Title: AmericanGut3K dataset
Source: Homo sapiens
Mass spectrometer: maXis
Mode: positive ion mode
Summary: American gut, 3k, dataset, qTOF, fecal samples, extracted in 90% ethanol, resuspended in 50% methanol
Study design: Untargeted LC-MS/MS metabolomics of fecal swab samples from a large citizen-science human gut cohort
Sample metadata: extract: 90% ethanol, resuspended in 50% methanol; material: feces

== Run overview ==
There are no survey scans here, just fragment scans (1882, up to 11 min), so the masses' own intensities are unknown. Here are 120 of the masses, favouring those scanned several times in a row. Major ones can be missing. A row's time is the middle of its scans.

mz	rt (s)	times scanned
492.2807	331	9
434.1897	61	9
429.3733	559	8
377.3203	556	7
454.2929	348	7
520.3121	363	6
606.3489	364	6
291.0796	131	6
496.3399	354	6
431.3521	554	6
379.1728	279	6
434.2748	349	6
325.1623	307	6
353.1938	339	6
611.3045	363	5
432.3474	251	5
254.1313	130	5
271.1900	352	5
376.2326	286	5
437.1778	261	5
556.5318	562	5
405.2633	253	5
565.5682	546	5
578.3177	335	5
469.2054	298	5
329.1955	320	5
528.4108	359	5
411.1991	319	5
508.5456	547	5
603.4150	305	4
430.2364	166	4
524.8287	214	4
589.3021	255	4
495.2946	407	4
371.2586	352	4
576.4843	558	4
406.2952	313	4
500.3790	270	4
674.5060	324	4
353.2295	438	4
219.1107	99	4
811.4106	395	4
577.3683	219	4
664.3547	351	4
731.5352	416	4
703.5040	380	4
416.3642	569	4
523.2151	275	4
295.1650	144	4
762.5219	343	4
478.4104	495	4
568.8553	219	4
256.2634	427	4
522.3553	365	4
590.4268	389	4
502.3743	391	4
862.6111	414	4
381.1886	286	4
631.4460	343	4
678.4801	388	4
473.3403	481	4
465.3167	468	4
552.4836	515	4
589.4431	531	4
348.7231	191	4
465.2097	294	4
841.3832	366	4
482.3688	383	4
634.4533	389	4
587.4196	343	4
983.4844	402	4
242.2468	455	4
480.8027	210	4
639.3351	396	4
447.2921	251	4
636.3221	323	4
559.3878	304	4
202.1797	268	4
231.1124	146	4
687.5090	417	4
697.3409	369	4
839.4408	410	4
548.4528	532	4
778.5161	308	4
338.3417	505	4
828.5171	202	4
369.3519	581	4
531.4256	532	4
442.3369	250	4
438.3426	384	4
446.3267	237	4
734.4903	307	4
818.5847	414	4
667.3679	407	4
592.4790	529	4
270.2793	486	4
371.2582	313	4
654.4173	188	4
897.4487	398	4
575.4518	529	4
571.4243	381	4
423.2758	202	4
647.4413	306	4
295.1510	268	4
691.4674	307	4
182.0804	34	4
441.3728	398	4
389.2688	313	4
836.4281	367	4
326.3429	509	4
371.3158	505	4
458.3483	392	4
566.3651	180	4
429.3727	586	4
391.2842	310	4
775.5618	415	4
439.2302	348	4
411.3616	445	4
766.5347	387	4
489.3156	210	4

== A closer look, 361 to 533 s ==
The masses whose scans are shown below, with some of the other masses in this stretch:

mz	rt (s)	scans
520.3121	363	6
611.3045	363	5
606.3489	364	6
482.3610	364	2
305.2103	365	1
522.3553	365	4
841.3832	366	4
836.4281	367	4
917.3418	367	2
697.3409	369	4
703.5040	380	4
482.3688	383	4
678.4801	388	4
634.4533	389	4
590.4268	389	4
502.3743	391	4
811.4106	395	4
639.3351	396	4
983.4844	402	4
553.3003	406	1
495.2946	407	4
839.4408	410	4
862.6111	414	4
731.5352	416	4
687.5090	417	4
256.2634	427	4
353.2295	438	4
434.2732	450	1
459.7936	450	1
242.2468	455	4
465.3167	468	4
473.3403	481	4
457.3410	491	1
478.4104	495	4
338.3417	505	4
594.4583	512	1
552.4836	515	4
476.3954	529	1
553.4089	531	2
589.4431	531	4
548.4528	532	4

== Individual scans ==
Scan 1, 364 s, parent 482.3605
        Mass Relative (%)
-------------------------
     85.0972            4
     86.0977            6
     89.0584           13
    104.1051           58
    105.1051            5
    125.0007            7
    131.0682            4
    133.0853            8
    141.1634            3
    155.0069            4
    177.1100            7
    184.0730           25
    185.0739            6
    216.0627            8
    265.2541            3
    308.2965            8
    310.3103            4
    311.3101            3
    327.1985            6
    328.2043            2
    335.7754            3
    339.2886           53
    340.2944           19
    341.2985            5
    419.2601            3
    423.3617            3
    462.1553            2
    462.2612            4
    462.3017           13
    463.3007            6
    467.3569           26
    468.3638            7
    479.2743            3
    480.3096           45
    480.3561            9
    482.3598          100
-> Likely formula C24H52NO6P ([M+H]+, ion C24H53NO6P+).

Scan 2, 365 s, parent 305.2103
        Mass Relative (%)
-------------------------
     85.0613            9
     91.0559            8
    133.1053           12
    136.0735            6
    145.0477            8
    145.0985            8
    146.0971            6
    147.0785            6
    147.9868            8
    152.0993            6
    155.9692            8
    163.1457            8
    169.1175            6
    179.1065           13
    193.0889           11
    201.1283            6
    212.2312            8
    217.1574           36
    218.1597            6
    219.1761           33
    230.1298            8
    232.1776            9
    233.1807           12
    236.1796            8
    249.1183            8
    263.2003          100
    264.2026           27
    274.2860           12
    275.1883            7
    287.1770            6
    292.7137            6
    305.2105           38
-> Tentative composition C19H29O3+.
Structure candidates for C19H28O3 [M+H]+, most likely first:
  CC(C)C(=O)OC1C(C)(C)C2CCC(C)C23C=CC(=O)C13C (10%)
  none of these (90%)
Fragment ions:
  179.1065 C11H15O2+
  217.1574 C15H21O+ (loss of C4H8O2)
  263.2003 C17H27O2+ (loss of C2H2O)
  305.2105 C19H29O3+ (precursor)

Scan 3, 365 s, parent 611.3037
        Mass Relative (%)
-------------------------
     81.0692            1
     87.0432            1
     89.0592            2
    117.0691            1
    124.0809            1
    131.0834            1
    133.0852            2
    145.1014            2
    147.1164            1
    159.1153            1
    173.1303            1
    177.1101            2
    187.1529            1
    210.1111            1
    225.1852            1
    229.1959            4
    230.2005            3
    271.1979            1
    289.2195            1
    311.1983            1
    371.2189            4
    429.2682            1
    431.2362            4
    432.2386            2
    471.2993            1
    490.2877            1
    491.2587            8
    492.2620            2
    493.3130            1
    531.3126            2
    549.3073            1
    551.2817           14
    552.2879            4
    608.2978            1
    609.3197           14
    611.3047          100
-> Tentative composition C29H48NaO12+. This scan alone may not settle the call.
Fragment ions:
  81.0692 C6H9+
  87.0432 C4H7O2+
  89.0592 C4H9O2+
  117.0691 C9H9+
  133.0852 C6H13O3+
  145.1014 C11H13+
  147.1164 C11H15+
  159.1153 C12H15+
  225.1852 C14H25O2+
  371.2189 C21H32NaO4+
  429.2682 C19H41O10+
  431.2362 C23H36NaO6+
  491.2587 C25H40NaO8+
  551.2817 C27H44NaO10+ (loss of C2H4O2)
  611.3047 C29H48NaO12+ (precursor)

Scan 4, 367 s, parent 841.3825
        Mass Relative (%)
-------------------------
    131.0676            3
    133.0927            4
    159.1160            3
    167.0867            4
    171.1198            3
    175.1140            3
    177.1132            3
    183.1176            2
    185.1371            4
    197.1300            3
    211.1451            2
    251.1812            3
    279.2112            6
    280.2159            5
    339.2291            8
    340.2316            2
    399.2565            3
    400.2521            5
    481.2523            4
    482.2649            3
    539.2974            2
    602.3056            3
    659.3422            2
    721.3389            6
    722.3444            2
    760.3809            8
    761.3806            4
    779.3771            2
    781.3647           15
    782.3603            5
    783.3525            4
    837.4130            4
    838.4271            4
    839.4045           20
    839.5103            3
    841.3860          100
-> Tentative composition C41H54N8NaO10+. This scan alone may not settle the call.
Fragment ions:
  159.1160 C12H15+
  185.1371 C6H18N4NaO+
  251.1812 C8H23N6O3+
  782.3603 C40H51N6NaO9+•
  841.3860 C41H54N8NaO10+ (precursor)

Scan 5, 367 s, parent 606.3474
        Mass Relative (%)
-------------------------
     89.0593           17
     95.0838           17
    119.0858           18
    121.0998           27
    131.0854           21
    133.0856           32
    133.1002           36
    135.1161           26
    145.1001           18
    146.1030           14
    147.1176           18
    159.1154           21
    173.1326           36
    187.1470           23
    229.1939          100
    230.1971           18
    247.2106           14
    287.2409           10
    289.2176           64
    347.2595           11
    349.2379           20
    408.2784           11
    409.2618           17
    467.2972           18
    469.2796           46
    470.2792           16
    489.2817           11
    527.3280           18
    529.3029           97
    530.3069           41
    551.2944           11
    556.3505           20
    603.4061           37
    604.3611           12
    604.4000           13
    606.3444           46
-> Tentative composition C29H52NO12+. This scan alone may not settle the call.
Fragment ions:
  89.0593 C4H9O2+
  119.0858 C9H11+
  121.0998 C9H13+
  131.0854 C10H11+
  133.0856 C6H13O3+
  133.1002 C10H13+
  135.1161 C10H15+
  145.1001 C11H13+
  159.1154 C12H15+
  173.1326 C13H17+
  187.1470 C14H19+
  229.1939 C17H25+
  349.2379 C21H33O4+
  409.2618 C26H35NO3+•
  467.2972 C26H43O7+
  469.2796 C25H41O8+
  489.2817 C28H41O7+
  551.2944 C25H45NO12+•
  606.3444 C29H52NO12+ (precursor)

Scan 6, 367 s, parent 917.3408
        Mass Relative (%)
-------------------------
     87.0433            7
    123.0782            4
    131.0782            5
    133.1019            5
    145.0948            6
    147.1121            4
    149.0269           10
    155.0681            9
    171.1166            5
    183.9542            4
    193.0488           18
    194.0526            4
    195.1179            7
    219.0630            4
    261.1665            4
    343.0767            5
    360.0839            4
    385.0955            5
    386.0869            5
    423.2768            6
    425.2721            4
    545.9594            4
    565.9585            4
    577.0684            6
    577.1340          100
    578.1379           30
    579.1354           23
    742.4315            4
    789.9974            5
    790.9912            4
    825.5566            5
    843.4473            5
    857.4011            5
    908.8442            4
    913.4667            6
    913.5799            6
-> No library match. No confident formula. Small ions: 171.1166 C13H15+, 87.0433 C4H7O2+.

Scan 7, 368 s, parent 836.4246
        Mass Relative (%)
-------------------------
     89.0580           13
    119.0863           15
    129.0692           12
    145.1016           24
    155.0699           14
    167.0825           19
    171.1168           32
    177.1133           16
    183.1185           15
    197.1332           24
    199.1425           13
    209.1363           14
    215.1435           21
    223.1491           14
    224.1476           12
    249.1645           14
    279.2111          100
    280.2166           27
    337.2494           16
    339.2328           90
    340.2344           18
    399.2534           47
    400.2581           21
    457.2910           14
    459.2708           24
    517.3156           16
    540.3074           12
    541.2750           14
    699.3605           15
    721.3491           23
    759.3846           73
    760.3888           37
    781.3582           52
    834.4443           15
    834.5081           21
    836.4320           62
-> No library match. No confident formula. Small ions: 171.1168 C13H15+, 145.1016 C11H13+, 129.0692 C10H9+.

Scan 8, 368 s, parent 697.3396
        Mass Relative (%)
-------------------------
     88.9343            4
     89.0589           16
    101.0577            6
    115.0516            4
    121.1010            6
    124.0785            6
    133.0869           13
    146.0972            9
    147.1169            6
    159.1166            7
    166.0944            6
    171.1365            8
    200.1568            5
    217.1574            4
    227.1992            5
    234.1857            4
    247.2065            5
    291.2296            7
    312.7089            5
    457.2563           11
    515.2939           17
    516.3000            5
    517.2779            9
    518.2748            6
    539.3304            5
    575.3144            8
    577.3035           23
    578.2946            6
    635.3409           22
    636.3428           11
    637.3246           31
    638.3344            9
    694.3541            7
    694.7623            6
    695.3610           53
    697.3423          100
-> Tentative composition C33H54NaO14+. This scan alone may not settle the call.

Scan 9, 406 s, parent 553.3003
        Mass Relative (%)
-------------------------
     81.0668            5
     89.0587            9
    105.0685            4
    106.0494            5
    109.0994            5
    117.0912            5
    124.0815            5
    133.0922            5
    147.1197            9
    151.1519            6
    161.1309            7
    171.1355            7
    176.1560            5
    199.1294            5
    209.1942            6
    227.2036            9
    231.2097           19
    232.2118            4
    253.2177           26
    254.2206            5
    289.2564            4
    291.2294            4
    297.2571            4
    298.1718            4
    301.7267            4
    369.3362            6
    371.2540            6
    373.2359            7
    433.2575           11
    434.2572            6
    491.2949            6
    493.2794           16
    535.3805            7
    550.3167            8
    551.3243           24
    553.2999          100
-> Tentative composition C29H45O10+.

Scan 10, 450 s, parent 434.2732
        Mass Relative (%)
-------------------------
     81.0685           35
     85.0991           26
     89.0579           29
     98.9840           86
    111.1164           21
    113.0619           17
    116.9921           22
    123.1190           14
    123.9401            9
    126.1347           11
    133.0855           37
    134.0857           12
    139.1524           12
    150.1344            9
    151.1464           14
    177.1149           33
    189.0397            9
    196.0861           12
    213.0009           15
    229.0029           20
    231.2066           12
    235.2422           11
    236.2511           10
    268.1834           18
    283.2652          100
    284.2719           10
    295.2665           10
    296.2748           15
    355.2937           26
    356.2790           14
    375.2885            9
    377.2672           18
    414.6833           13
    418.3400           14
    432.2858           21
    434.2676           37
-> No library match. No confident formula. Small ions: 111.1164 C8H15+.

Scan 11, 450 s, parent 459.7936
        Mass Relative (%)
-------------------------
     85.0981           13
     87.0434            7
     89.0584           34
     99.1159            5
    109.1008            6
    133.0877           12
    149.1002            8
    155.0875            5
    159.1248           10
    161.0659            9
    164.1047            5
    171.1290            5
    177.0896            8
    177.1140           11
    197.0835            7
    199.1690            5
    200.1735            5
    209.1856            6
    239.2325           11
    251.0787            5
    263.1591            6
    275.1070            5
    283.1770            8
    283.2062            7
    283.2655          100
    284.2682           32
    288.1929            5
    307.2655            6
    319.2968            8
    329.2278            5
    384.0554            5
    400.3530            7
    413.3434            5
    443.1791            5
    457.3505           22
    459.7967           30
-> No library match. No confident formula. Small ions: 109.1008 C8H13+, 89.0584 C4H9O2+, 87.0434 C4H7O2+.

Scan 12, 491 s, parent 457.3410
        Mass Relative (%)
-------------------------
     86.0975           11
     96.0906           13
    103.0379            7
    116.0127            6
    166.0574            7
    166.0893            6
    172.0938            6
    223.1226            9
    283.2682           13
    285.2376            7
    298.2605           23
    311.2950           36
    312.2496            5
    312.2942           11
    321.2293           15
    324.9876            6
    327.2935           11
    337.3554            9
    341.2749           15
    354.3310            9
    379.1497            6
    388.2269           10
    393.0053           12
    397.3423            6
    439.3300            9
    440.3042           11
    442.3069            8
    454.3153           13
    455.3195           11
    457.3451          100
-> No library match. Formula candidates: C28H45N2O3+, score 0.63. The first would be C28H44N2O3 as [M+H]+. Under C28H45N2O3+: assigned product ions: 439.3300 C28H43N2O2+, 311.2950 C20H39O2+, 223.1226 C15H15N2+, 103.0379 C4H7O3+. Precursor loses H2O to 439.3300.

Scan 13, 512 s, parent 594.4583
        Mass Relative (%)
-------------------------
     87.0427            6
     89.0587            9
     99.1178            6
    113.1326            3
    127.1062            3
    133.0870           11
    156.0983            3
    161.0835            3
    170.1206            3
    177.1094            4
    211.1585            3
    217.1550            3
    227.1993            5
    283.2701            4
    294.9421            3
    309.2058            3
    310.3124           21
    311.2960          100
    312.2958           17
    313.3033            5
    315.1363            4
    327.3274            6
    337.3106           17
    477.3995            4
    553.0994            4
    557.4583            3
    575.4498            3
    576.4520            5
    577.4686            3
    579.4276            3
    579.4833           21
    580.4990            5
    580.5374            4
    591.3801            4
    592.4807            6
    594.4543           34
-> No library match. No confident formula. Small ions: 89.0587 C4H9O2+, 87.0427 C4H7O2+.

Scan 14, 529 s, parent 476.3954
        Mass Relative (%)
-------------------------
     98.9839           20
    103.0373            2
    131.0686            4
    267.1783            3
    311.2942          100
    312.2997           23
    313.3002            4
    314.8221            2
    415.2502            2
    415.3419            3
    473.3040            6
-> Tentative composition C26H54NO6+.
Structure candidates for C26H50O6 [M+NH4]+, most likely first:
  oscr#36, CC1OC(OCCCCCCCCCCCCCCCCCCCC(=O)O)C(O)CC1O (8%)
  ascr#36, CC(CCCCCCCCCCCCCCCCCC(=O)O)OC1OC(C)C(O)CC1O (7%)
  2-[2-(2-acetyloxyethoxy)ethoxy]ethyl octadecanoate, CCCCCCCCCCCCCCCCCC(=O)OCCOCCOCCOC(C)=O (4%)
  none of these (81%)
Fragment ions:
  311.2942 C20H39O2+

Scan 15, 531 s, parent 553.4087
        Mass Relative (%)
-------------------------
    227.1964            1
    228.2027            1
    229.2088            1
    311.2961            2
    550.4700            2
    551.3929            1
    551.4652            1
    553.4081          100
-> Tentative composition C30H58NaO7+. This ion alone may not settle the call.

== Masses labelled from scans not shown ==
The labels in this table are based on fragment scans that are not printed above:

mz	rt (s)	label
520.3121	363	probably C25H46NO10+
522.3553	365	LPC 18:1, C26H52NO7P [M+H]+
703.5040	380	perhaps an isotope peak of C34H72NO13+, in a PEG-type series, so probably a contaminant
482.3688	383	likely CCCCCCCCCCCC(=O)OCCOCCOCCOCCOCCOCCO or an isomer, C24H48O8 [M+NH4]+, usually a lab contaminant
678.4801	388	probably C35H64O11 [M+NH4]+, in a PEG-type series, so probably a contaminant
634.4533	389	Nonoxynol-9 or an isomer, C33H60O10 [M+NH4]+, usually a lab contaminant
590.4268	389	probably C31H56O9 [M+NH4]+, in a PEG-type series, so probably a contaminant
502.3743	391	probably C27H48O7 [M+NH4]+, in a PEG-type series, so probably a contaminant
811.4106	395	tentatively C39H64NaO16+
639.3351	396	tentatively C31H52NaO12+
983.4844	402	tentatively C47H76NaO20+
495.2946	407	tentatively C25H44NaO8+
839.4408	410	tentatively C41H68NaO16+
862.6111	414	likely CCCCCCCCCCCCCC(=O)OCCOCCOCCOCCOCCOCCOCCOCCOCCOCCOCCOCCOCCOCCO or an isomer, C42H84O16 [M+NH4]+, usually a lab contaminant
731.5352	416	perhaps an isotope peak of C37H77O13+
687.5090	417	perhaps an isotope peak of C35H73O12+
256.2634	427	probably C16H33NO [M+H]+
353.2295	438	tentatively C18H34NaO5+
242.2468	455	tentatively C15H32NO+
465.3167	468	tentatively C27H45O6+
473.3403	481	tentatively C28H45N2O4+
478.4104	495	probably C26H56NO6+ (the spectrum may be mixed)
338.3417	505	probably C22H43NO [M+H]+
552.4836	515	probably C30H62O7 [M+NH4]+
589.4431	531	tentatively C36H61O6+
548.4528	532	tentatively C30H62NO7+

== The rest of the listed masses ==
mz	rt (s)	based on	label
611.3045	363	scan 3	tentatively C29H48NaO12+
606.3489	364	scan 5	tentatively C29H52NO12+
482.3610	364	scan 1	probably C24H52NO6P [M+H]+
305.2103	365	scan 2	tentatively C19H29O3+
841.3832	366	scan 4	tentatively C41H54N8NaO10+
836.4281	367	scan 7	unknown
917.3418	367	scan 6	unknown
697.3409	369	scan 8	tentatively C33H54NaO14+
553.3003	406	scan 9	tentatively C29H45O10+
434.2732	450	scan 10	unknown
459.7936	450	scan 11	unknown
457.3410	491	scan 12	unknown
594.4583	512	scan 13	unknown
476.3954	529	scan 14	tentatively C26H54NO6+
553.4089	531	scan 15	tentatively C30H58NaO7+